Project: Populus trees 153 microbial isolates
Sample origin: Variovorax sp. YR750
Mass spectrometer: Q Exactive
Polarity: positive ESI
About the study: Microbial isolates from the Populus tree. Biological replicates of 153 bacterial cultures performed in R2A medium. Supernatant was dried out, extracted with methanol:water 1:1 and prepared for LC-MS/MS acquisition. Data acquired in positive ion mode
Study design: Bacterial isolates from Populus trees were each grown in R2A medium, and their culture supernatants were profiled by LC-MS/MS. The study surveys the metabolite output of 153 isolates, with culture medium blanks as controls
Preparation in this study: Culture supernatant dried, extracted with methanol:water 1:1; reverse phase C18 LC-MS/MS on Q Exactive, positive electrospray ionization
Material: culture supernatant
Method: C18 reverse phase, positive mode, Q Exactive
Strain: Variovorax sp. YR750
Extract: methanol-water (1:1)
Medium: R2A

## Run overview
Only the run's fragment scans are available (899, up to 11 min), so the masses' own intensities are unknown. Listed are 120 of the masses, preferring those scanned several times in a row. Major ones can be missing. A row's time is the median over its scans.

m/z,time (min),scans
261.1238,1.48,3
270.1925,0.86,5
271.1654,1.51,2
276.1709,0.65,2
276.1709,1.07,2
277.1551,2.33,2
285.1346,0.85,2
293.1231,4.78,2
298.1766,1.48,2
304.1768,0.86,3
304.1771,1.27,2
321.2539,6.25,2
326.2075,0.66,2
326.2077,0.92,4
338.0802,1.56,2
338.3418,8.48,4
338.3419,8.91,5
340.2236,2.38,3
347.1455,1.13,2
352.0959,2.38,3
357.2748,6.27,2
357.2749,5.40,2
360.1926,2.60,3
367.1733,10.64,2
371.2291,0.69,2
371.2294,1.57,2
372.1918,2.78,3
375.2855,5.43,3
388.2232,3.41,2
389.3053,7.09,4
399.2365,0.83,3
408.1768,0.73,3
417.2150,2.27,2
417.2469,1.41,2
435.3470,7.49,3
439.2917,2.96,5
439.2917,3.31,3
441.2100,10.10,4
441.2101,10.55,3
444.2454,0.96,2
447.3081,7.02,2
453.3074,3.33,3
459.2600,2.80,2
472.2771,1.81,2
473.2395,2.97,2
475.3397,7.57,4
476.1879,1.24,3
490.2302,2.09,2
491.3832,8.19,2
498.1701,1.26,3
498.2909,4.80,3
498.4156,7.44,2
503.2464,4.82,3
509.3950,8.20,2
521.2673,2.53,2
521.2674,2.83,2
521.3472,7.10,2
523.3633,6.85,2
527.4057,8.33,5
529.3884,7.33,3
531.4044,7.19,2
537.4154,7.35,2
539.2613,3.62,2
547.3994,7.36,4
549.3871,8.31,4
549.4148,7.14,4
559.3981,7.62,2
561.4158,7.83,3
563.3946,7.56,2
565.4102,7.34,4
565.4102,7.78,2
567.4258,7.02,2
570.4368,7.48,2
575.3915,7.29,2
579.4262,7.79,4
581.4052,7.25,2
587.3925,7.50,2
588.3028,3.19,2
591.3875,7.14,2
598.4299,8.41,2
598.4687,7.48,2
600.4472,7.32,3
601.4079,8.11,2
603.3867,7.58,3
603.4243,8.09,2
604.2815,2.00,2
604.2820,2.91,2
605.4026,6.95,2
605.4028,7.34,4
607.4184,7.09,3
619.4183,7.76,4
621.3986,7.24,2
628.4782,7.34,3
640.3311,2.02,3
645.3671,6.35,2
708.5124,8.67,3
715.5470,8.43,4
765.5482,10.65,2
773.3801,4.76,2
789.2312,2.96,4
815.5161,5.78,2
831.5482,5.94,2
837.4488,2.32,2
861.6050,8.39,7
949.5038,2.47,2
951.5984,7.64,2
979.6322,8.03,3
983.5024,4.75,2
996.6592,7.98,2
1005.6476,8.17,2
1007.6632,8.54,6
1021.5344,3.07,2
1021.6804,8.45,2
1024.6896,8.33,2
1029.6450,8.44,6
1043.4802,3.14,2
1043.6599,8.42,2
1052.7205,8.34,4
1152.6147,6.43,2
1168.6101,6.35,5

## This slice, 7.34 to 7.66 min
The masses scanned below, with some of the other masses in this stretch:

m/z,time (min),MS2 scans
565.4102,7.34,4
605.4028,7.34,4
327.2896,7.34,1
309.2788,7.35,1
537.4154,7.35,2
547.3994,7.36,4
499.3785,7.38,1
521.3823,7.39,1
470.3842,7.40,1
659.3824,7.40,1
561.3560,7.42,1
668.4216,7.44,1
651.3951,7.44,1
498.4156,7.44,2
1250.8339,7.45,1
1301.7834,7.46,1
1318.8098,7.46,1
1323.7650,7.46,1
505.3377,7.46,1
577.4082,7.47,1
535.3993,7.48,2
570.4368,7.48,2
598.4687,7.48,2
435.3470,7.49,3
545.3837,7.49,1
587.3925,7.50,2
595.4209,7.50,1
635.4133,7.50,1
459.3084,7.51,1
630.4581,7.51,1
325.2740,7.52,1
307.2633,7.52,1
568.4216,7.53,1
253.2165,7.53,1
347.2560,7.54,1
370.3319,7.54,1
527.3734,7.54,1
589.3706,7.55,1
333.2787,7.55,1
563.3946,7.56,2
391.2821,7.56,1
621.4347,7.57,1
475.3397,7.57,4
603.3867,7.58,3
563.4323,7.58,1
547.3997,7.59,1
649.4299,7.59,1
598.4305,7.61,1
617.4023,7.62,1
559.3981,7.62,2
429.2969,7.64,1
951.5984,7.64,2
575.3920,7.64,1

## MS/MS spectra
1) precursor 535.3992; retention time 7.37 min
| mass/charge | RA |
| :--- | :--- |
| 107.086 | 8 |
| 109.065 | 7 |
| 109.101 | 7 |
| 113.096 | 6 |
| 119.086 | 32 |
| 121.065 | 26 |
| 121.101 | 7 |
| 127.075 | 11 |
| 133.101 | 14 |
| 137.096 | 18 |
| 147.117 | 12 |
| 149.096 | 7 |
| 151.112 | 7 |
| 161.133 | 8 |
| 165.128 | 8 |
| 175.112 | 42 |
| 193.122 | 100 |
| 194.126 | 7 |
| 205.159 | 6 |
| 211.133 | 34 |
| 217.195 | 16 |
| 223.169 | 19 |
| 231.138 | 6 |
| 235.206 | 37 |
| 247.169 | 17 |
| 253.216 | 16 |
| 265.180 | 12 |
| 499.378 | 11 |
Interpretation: Likely formula C32H54O6 ([M+H]+, ion C32H55O6+). (p = 0.70).
Peak formulas, by exact mass: 107.086: C8H11+; 109.065: C7H9O+; 109.101: C8H13+; 113.096: C7H13O+; 119.086: C9H11+; 121.065: C8H9O+; 121.101: C9H13+; 127.075: C7H11O2+; 133.101: C10H13+; 137.096: C9H13O+; 147.117: C11H15+; 149.096: C10H13O+; 151.112: C10H15O+; 161.133: C12H17+; 165.128: C11H17O+; 175.112: C12H15O+; 193.122: C12H17O2+; 205.159: C14H21O+; 211.133: C12H19O3+; 217.195: C16H25+; 223.169: C14H23O2+; 231.138: C15H19O2+; 235.206: C16H27O+; 247.169: C16H23O2+; 253.216: C16H29O2+; 265.180: C16H25O3+; 499.378: C32H51O4+ loss of 2 H2O

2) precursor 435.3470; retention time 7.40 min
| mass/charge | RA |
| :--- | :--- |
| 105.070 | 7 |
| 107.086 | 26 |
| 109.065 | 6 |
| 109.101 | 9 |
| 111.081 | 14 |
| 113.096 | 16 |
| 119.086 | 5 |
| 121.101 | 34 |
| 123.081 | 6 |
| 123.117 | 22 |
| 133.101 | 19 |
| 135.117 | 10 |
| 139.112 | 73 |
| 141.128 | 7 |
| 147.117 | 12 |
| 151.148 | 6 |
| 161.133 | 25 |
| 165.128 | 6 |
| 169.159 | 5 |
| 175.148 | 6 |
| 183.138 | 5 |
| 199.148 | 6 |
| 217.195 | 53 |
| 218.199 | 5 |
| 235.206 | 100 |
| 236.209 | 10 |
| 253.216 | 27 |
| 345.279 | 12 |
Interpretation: The ion is C27H47O4+. (p = 0.99).
Peak formulas, by exact mass: 105.070: C8H9+; 107.086: C8H11+; 109.065: C7H9O+; 109.101: C8H13+; 111.081: C7H11O+; 113.096: C7H13O+; 119.086: C9H11+; 121.101: C9H13+; 123.081: C8H11O+; 123.117: C9H15+; 133.101: C10H13+; 135.117: C10H15+; 139.112: C9H15O+; 141.128: C9H17O+; 147.117: C11H15+; 151.148: C11H19+; 161.133: C12H17+; 165.128: C11H17O+; 169.159: C11H21O+; 175.148: C13H19+; 183.138: C11H19O2+; 199.148: C15H19+; 217.195: C16H25+; 235.206: C16H27O+; 253.216: C16H29O2+; 345.279: C23H37O2+ loss of C4H10O2

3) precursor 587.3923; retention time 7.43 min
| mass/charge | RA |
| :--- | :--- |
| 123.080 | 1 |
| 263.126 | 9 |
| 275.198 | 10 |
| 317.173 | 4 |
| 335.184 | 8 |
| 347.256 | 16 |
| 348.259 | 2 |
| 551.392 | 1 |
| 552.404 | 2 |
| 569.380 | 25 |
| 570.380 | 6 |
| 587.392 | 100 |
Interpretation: The ion is C33H56NaO7+. This ion alone may not settle the call. (p = 0.91).
Peak formulas, by exact mass: 123.080: C8H11O+; 263.126: C13H20NaO4+; 275.198: C16H28NaO2+; 317.173: C17H26NaO4+; 335.184: C17H28NaO5+; 347.256: C20H36NaO3+; 569.380: C33H54NaO6+ loss of H2O; 587.392: C33H56NaO7+ (precursor)

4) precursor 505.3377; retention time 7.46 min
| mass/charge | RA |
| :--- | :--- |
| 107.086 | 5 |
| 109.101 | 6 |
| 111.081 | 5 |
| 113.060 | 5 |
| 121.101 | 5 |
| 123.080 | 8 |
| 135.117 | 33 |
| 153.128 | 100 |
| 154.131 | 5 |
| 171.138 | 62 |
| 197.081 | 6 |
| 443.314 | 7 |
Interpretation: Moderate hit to Rha-C10-C10, C(C)CCCCCC(CC(=O)O)OC(=O)CC(CCCCCCC)OC1OC(C)C(O)C(O)C1O; C26H48O9 as [M+H]+. The formula is firmer than the structure. Belongs to Fatty Acyls.
Peak formulas, by exact mass: 107.086: C8H11+; 109.101: C8H13+; 111.081: C7H11O+; 135.117: C10H15+; 153.128: C10H17O+; 171.138: C10H19O2+

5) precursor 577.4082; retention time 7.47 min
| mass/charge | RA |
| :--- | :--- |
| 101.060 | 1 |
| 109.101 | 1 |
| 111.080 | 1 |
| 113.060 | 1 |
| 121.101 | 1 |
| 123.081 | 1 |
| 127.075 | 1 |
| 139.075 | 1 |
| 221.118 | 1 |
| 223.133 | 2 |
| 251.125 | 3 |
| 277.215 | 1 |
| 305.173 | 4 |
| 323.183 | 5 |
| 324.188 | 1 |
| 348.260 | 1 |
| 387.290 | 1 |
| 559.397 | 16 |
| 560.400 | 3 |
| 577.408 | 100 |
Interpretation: Precursor loses H2O to 559.397. Formula candidates: C32H58NaO7+ 0.69. If right, neutral C32H58O7, [M+Na]+. Assuming C32H58NaO7+: peaks explained: 559.397 C32H56NaO6+, 323.183 C16H28NaO5+, 305.173 C16H26NaO4+, 277.215 C16H30NaO2+, 251.125 C12H20NaO4+, 223.133 C13H19O3+, 221.118 C13H17O3+, 139.075 C8H11O2+, 127.075 C7H11O2+, 123.081 C8H11O+, 121.101 C9H13+, 113.060 C6H9O2+, 111.080 C7H11O+, 109.101 C8H13+, 101.060 C5H9O2+.

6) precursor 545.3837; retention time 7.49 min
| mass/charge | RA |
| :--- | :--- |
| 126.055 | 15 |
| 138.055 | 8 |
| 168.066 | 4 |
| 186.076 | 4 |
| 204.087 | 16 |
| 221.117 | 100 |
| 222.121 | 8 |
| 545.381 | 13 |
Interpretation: The ion is C33H53O6+. This ion alone may not settle the call. (p = 0.93).
Peak formulas, by exact mass: 221.117: C13H17O3+; 545.381: C33H53O6+ (precursor)

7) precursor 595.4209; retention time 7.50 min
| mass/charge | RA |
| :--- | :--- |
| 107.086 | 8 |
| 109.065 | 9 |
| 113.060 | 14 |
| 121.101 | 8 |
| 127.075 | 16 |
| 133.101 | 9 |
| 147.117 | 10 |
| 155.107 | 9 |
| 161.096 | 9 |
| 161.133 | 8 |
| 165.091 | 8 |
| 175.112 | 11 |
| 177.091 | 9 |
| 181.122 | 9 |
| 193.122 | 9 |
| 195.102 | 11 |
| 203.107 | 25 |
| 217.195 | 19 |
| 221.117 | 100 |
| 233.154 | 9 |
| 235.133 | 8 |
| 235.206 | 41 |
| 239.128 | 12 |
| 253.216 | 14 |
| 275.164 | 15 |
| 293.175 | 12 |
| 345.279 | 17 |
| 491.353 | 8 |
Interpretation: Ion formula probably C34H59O8+. (p = 0.53).
Peak formulas, by exact mass: 107.086: C8H11+; 109.065: C7H9O+; 113.060: C6H9O2+; 121.101: C9H13+; 127.075: C7H11O2+; 133.101: C10H13+; 147.117: C11H15+; 155.107: C9H15O2+; 161.096: C11H13O+; 161.133: C12H17+; 165.091: C10H13O2+; 175.112: C12H15O+; 177.091: C11H13O2+; 181.122: C11H17O2+; 193.122: C12H17O2+; 195.102: C11H15O3+; 203.107: C13H15O2+; 217.195: C16H25+; 221.117: C13H17O3+; 233.154: C15H21O2+; 235.133: C14H19O3+; 235.206: C16H27O+; 239.128: C13H19O4+; 253.216: C16H29O2+; 275.164: C17H23O3+; 293.175: C17H25O4+; 345.279: C23H37O2+; 491.353: C33H47O3+

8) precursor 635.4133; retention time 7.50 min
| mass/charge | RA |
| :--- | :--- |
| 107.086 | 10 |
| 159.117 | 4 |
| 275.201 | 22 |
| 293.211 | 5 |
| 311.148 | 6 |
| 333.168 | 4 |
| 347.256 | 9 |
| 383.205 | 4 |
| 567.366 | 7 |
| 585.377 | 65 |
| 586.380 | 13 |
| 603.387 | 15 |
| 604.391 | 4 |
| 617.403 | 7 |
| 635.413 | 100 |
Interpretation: Precursor loses H2O to 617.403, CH4O to 603.387. Low-mass fragments fit 159.117 C12H15+, 107.086 C8H11+. Formula candidates: C34H60NaO9+ 0.22.

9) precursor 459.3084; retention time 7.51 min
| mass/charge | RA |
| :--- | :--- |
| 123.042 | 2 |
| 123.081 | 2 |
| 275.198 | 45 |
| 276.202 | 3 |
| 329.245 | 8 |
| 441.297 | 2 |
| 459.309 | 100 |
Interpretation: Formula candidates: C26H44NaO5+ 0.54. If right, neutral C26H44O5, [M+Na]+. Assuming C26H44NaO5+: assigned ions: 441.297 C26H42NaO4+, 329.245 C20H34NaO2+, 275.198 C16H28NaO2+, 123.081 C8H11O+, 123.042 C5H8NaO2+.

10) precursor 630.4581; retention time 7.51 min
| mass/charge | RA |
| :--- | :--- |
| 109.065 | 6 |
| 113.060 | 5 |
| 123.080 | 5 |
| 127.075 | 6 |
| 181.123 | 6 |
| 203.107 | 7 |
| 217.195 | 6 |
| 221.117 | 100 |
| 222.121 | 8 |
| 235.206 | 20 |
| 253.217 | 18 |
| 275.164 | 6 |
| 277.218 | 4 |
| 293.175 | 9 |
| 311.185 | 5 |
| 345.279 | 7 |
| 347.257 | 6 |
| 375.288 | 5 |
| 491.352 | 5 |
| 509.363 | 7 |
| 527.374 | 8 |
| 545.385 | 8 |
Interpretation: Low-mass fragments fit 127.075 C7H11O2+, 113.060 C6H9O2+, 109.065 C7H9O+.

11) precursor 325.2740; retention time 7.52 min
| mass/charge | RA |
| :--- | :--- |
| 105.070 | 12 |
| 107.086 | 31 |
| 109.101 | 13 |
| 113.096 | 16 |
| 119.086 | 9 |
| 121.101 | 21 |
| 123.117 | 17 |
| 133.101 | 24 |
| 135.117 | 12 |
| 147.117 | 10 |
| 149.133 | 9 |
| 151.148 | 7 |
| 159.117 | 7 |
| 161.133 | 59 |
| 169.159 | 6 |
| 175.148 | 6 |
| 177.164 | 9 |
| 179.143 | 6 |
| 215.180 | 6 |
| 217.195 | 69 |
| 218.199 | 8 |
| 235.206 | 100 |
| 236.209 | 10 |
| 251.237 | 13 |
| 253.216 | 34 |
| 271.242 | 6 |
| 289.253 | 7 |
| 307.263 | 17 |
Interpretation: The ion is C20H37O3+. (p = 0.99).
Peak formulas, by exact mass: 105.070: C8H9+; 107.086: C8H11+; 109.101: C8H13+; 113.096: C7H13O+; 119.086: C9H11+; 121.101: C9H13+; 123.117: C9H15+; 133.101: C10H13+; 135.117: C10H15+; 147.117: C11H15+; 149.133: C11H17+; 151.148: C11H19+; 159.117: C12H15+; 161.133: C12H17+; 169.159: C11H21O+; 175.148: C13H19+; 177.164: C13H21+; 179.143: C12H19O+; 235.206: C16H27O+ loss of C4H10O2; 251.237: C17H31O+ loss of C3H6O2; 253.216: C16H29O2+ loss of C4H8O; 271.242: C20H31+ loss of 3 H2O; 289.253: C20H33O+ loss of 2 H2O; 307.263: C20H35O2+ loss of H2O

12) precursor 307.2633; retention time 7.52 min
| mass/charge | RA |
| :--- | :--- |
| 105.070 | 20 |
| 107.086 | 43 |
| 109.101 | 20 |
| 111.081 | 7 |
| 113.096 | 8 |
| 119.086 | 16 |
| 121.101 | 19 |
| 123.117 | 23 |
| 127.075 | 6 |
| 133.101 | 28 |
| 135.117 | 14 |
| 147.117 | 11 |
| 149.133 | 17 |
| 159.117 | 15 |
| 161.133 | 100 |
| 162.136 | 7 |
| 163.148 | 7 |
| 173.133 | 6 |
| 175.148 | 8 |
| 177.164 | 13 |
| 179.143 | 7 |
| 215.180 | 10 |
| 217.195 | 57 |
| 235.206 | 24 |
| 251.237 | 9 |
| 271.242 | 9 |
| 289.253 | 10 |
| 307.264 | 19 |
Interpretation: The ion is C20H35O2+. (p = 1.00).
Peak formulas, by exact mass: 105.070: C8H9+; 107.086: C8H11+; 109.101: C8H13+; 111.081: C7H11O+; 113.096: C7H13O+; 119.086: C9H11+; 121.101: C9H13+; 123.117: C9H15+; 127.075: C7H11O2+; 133.101: C10H13+; 135.117: C10H15+; 147.117: C11H15+; 149.133: C11H17+; 159.117: C12H15+; 161.133: C12H17+; 163.148: C12H19+; 175.148: C13H19+; 177.164: C13H21+; 179.143: C12H19O+; 217.195: C16H25+ loss of C4H10O2; 235.206: C16H27O+ loss of C4H8O; 251.237: C17H31O+ loss of C3H4O; 271.242: C20H31+ loss of 2 H2O; 289.253: C20H33O+ loss of H2O; 307.264: C20H35O2+ (precursor)

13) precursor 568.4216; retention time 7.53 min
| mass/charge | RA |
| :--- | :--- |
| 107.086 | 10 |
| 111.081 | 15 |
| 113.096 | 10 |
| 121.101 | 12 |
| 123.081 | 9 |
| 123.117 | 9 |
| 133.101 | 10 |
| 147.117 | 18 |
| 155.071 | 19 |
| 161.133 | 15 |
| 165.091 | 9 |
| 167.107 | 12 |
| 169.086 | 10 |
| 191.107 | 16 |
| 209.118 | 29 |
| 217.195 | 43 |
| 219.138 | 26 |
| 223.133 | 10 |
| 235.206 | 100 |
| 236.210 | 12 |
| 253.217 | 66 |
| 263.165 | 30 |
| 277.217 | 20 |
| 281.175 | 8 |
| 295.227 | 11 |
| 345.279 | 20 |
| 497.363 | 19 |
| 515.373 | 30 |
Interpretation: Ion formula probably C32H58NO7+. (p = 0.57).
Peak formulas, by exact mass: 107.086: C8H11+; 111.081: C7H11O+; 113.096: C7H13O+; 121.101: C9H13+; 123.081: C8H11O+; 123.117: C9H15+; 133.101: C10H13+; 147.117: C11H15+; 155.071: C8H11O3+; 161.133: C12H17+; 165.091: C10H13O2+; 167.107: C10H15O2+; 169.086: C9H13O3+; 191.107: C12H15O2+; 209.118: C12H17O3+; 217.195: C16H25+; 219.138: C14H19O2+; 223.133: C13H19O3+; 235.206: C16H27O+; 253.217: C16H29O2+; 263.165: C16H23O3+; 277.217: C18H29O2+; 281.175: C16H25O4+; 295.227: C18H31O3+; 345.279: C23H37O2+; 497.363: C32H49O4+; 515.373: C32H51O5+ loss of 2 H2O + NH3

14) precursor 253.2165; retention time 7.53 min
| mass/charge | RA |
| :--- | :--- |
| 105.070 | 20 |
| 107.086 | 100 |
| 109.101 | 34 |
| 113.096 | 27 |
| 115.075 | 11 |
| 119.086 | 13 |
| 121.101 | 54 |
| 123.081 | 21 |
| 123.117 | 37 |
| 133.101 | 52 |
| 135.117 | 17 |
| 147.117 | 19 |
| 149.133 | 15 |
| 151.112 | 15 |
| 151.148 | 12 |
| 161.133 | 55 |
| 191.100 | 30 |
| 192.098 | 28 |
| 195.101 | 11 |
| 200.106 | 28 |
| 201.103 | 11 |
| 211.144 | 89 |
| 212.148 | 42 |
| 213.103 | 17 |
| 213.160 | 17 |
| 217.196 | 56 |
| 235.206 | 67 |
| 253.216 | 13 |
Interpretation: The ion is C16H29O2+. This ion alone may not settle the call. (p = 0.98).
Peak formulas, by exact mass: 105.070: C8H9+; 107.086: C8H11+; 109.101: C8H13+; 113.096: C7H13O+; 115.075: C6H11O2+; 119.086: C9H11+; 121.101: C9H13+; 123.081: C8H11O+; 123.117: C9H15+; 133.101: C10H13+; 135.117: C10H15+; 149.133: C11H17+; 151.112: C10H15O+; 151.148: C11H19+; 217.196: C16H25+ loss of 2 H2O; 235.206: C16H27O+ loss of H2O; 253.216: C16H29O2+ (precursor)

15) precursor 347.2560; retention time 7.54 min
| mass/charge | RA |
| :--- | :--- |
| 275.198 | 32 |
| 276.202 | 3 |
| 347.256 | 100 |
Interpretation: The ion is C20H36NaO3+. Possibly formed in the source. (p = 0.96).
Peak formulas, by exact mass: 275.198: C16H28NaO2+ loss of C4H8O; 347.256: C20H36NaO3+ (precursor)

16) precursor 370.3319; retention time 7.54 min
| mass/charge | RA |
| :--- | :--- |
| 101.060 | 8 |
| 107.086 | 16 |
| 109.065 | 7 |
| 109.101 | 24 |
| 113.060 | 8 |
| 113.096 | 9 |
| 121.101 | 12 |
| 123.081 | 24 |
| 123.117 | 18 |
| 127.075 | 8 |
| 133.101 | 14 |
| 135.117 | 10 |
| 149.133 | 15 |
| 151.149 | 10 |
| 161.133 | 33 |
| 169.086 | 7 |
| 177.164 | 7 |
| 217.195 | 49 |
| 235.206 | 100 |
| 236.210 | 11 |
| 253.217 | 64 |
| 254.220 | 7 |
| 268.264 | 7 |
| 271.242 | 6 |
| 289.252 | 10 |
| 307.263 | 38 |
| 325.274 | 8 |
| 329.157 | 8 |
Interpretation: Low-mass fragments fit 169.086 C9H13O3+, 161.133 C12H17+, 151.149 C11H19+, 149.133 C11H17+, 135.117 C10H15+, 133.101 C10H13+, 127.075 C7H11O2+, 123.117 C9H15+, 123.081 C8H11O+, 121.101 C9H13+, 113.096 C7H13O+, 113.060 C6H9O2+, 109.101 C8H13+, 109.065 C7H9O+, 107.086 C8H11+, 101.060 C5H9O2+. Formula candidates: C22H44NO3+ 0.28.

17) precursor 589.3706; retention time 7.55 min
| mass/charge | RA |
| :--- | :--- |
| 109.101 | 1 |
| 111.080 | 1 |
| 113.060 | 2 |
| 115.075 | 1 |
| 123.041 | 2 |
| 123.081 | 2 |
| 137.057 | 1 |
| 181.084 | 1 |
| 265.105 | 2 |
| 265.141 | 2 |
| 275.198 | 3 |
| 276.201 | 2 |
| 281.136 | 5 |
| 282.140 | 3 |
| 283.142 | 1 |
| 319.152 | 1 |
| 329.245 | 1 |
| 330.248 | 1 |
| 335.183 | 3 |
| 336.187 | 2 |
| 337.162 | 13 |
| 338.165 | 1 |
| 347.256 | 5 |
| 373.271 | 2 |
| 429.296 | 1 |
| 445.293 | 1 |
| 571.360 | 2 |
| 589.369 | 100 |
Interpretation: Likely formula C32H54O8 ([M+Na]+, ion C32H54NaO8+). (p = 0.98).
Peak formulas, by exact mass: 109.101: C8H13+; 111.080: C7H11O+; 113.060: C6H9O2+; 115.075: C6H11O2+; 123.041: C5H8NaO2+; 123.081: C8H11O+; 137.057: C6H10NaO2+; 181.084: C8H14NaO3+; 265.105: C12H18NaO5+; 265.141: C13H22NaO4+; 275.198: C16H28NaO2+; 281.136: C13H22NaO5+; 282.140: C22H18+•; 319.152: C16H24NaO5+; 329.245: C20H34NaO2+; 335.183: C17H28NaO5+; 337.162: C16H26NaO6+; 347.256: C20H36NaO3+; 373.271: C22H38NaO3+; 429.296: C25H42NaO4+; 445.293: C25H42NaO5+; 571.360: C32H52NaO7+ loss of H2O; 589.369: C32H54NaO8+ (precursor)

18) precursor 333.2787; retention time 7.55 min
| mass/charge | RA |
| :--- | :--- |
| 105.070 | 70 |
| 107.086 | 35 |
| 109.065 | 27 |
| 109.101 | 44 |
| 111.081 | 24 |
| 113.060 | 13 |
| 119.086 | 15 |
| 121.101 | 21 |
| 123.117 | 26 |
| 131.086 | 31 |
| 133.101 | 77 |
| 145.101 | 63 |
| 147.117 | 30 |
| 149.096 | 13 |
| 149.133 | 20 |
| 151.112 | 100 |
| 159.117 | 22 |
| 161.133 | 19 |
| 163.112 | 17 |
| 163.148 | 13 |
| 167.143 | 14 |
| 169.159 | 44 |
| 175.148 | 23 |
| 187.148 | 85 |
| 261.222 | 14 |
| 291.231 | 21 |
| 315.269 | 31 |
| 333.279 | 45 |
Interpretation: The ion is C22H37O2+. (p = 0.98).
Peak formulas, by exact mass: 105.070: C8H9+; 107.086: C8H11+; 109.065: C7H9O+; 109.101: C8H13+; 111.081: C7H11O+; 113.060: C6H9O2+; 119.086: C9H11+; 121.101: C9H13+; 123.117: C9H15+; 131.086: C10H11+; 133.101: C10H13+; 145.101: C11H13+; 147.117: C11H15+; 149.096: C10H13O+; 149.133: C11H17+; 151.112: C10H15O+; 159.117: C12H15+; 161.133: C12H17+; 163.112: C11H15O+; 163.148: C12H19+; 167.143: C11H19O+; 169.159: C11H21O+; 175.148: C13H19+; 187.148: C14H19+; 261.222: C18H29O+ loss of C4H8O; 315.269: C22H35O+ loss of H2O; 333.279: C22H37O2+ (precursor)

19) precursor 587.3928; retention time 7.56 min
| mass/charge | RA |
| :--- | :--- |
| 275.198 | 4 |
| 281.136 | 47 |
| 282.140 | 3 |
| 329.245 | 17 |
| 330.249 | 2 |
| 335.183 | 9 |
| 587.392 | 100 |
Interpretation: Ion formula probably C33H56NaO7+. This ion alone may not settle the call. (p = 0.88).
Peak formulas, by exact mass: 275.198: C16H28NaO2+; 281.136: C13H22NaO5+; 329.245: C20H34NaO2+; 335.183: C17H28NaO5+; 587.392: C33H56NaO7+ (precursor)

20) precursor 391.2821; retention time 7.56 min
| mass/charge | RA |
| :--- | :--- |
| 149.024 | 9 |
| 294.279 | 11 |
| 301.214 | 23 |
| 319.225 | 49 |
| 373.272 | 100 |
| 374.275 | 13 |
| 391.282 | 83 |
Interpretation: Ion formula probably C22H40NaO4+. (p = 0.68).
Peak formulas, by exact mass: 301.214: C18H30NaO2+ loss of C4H10O2; 319.225: C18H32NaO3+ loss of C4H8O; 373.272: C22H38NaO3+ loss of H2O; 391.282: C22H40NaO4+ (precursor)

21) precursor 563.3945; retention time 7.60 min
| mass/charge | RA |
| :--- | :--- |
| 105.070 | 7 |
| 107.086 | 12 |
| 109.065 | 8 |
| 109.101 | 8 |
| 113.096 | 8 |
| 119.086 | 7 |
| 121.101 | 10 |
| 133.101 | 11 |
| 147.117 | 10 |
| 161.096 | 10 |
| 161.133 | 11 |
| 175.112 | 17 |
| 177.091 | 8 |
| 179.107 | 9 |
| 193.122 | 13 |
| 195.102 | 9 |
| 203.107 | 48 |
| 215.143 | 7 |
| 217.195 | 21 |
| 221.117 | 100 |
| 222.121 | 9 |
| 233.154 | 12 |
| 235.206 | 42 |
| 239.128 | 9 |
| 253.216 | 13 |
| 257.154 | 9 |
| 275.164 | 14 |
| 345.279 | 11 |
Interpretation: The ion is C33H55O7+. (p = 0.97).
Peak formulas, by exact mass: 105.070: C8H9+; 107.086: C8H11+; 109.065: C7H9O+; 109.101: C8H13+; 113.096: C7H13O+; 119.086: C9H11+; 121.101: C9H13+; 133.101: C10H13+; 147.117: C11H15+; 161.096: C11H13O+; 161.133: C12H17+; 175.112: C12H15O+; 177.091: C11H13O2+; 179.107: C11H15O2+; 193.122: C12H17O2+; 195.102: C11H15O3+; 203.107: C13H15O2+; 215.143: C15H19O+; 217.195: C16H25+; 221.117: C13H17O3+; 233.154: C15H21O2+; 235.206: C16H27O+; 239.128: C13H19O4+; 253.216: C16H29O2+; 257.154: C17H21O2+; 275.164: C17H23O3+; 345.279: C23H37O2+

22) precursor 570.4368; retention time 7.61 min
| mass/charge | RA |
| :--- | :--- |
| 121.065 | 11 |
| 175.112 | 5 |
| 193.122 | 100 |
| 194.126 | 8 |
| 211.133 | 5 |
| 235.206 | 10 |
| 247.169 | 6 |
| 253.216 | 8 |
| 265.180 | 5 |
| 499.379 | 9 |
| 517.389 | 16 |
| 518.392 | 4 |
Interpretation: Likely formula C32H56O7 ([M+NH4]+, ion C32H60NO7+). (p = 0.91).
Peak formulas, by exact mass: 121.065: C8H9O+; 175.112: C12H15O+; 193.122: C12H17O2+; 211.133: C12H19O3+; 235.206: C16H27O+; 247.169: C16H23O2+; 253.216: C16H29O2+; 265.180: C16H25O3+; 499.379: C32H51O4+; 517.389: C32H53O5+ loss of 2 H2O + NH3

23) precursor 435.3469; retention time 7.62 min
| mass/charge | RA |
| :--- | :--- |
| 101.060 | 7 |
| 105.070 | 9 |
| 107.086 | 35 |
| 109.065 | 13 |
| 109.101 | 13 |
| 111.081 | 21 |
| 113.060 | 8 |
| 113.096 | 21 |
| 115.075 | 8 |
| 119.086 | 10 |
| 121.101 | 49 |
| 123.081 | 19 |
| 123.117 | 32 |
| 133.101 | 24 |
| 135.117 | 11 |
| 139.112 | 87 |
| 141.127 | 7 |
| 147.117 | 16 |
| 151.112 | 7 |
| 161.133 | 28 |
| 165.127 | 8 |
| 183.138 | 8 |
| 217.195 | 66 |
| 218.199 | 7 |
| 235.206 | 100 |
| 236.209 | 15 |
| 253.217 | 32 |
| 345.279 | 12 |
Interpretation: The ion is C27H47O4+. (p = 0.99).
Peak formulas, by exact mass: 101.060: C5H9O2+; 105.070: C8H9+; 107.086: C8H11+; 109.065: C7H9O+; 109.101: C8H13+; 111.081: C7H11O+; 113.060: C6H9O2+; 113.096: C7H13O+; 115.075: C6H11O2+; 119.086: C9H11+; 121.101: C9H13+; 123.081: C8H11O+; 123.117: C9H15+; 133.101: C10H13+; 135.117: C10H15+; 139.112: C9H15O+; 141.127: C9H17O+; 147.117: C11H15+; 151.112: C10H15O+; 161.133: C12H17+; 165.127: C11H17O+; 183.138: C11H19O2+; 217.195: C16H25+; 235.206: C16H27O+; 253.217: C16H29O2+; 345.279: C23H37O2+ loss of C4H10O2

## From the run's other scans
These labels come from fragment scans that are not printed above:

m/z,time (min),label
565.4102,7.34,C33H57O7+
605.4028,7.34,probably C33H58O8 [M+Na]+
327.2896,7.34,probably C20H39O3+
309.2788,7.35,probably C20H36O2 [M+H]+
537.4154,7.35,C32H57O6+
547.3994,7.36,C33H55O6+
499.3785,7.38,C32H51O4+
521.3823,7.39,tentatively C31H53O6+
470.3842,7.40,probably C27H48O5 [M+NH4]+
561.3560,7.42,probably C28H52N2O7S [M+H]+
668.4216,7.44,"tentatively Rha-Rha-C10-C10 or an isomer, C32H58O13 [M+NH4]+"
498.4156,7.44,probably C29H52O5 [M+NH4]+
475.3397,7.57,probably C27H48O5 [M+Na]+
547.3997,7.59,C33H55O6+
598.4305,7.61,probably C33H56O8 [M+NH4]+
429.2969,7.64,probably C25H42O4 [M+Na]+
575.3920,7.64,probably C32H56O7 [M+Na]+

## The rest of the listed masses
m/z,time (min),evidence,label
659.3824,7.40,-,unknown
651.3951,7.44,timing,probably [M+H]+ of the molecule that gives 668.4216 (tentatively Rha-Rha-C10-C10 or an isomer)
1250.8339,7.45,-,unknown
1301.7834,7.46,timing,probably [2M+H]+ of the molecule that gives 668.4216 (tentatively Rha-Rha-C10-C10 or an isomer)
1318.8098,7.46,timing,probably [2M+NH4]+ of the molecule that gives 668.4216 (tentatively Rha-Rha-C10-C10 or an isomer)
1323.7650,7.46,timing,probably [2M+Na]+ of the molecule that gives 668.4216 (tentatively Rha-Rha-C10-C10 or an isomer)
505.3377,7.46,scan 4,"tentatively Rha-C10-C10 or an isomer, C26H48O9 [M+H]+"
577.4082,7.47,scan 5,unknown
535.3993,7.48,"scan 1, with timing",probably [M+H-H2O]+ of the molecule that gives 570.4368 (C32H56O7)
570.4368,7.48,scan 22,probably C32H56O7 [M+NH4]+
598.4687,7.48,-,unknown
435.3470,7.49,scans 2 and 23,C27H47O4+
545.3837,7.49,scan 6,probably C33H53O6+
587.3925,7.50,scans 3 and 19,probably C33H56NaO7+
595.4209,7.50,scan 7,tentatively C34H59O8+
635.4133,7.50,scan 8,unknown
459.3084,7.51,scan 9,unknown
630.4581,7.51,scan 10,unknown
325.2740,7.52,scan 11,C20H37O3+
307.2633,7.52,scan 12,C20H35O2+
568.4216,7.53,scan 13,tentatively C32H58NO7+
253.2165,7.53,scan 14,probably C16H29O2+
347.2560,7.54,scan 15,probably C20H36NaO3+
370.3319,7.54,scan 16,unknown
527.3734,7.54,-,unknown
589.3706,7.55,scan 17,probably C32H54O8 [M+Na]+
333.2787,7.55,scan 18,C22H37O2+
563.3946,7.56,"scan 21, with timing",probably [M+H-H2O]+ of the molecule that gives 598.4305 (C33H56O8)
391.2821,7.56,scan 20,tentatively C22H40NaO4+
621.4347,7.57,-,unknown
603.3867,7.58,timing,probably [M+Na]+ of the molecule that gives 598.4305 (C33H56O8)
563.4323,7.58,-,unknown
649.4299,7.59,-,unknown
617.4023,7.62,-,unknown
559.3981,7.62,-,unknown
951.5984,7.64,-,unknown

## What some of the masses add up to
- At 7.44 min, 5 masses probably come from one molecule, tentatively Rha-Rha-C10-C10 or an isomer (C32H58O13): 668.4216 [M+NH4]+, 651.3951 [M+H]+, 1301.7834 [2M+H]+, 1323.7650 [2M+Na]+ and 1318.8098 [2M+NH4]+.
- At 7.48 min, 2 masses probably come from one molecule, C32H56O7: 570.4368 [M+NH4]+ and 535.3993 [M+H-H2O]+.
- At 7.61 min, 3 masses probably come from one molecule, C33H56O8: 598.4305 [M+NH4]+, 603.3867 [M+Na]+ and 563.3946 [M+H-H2O]+.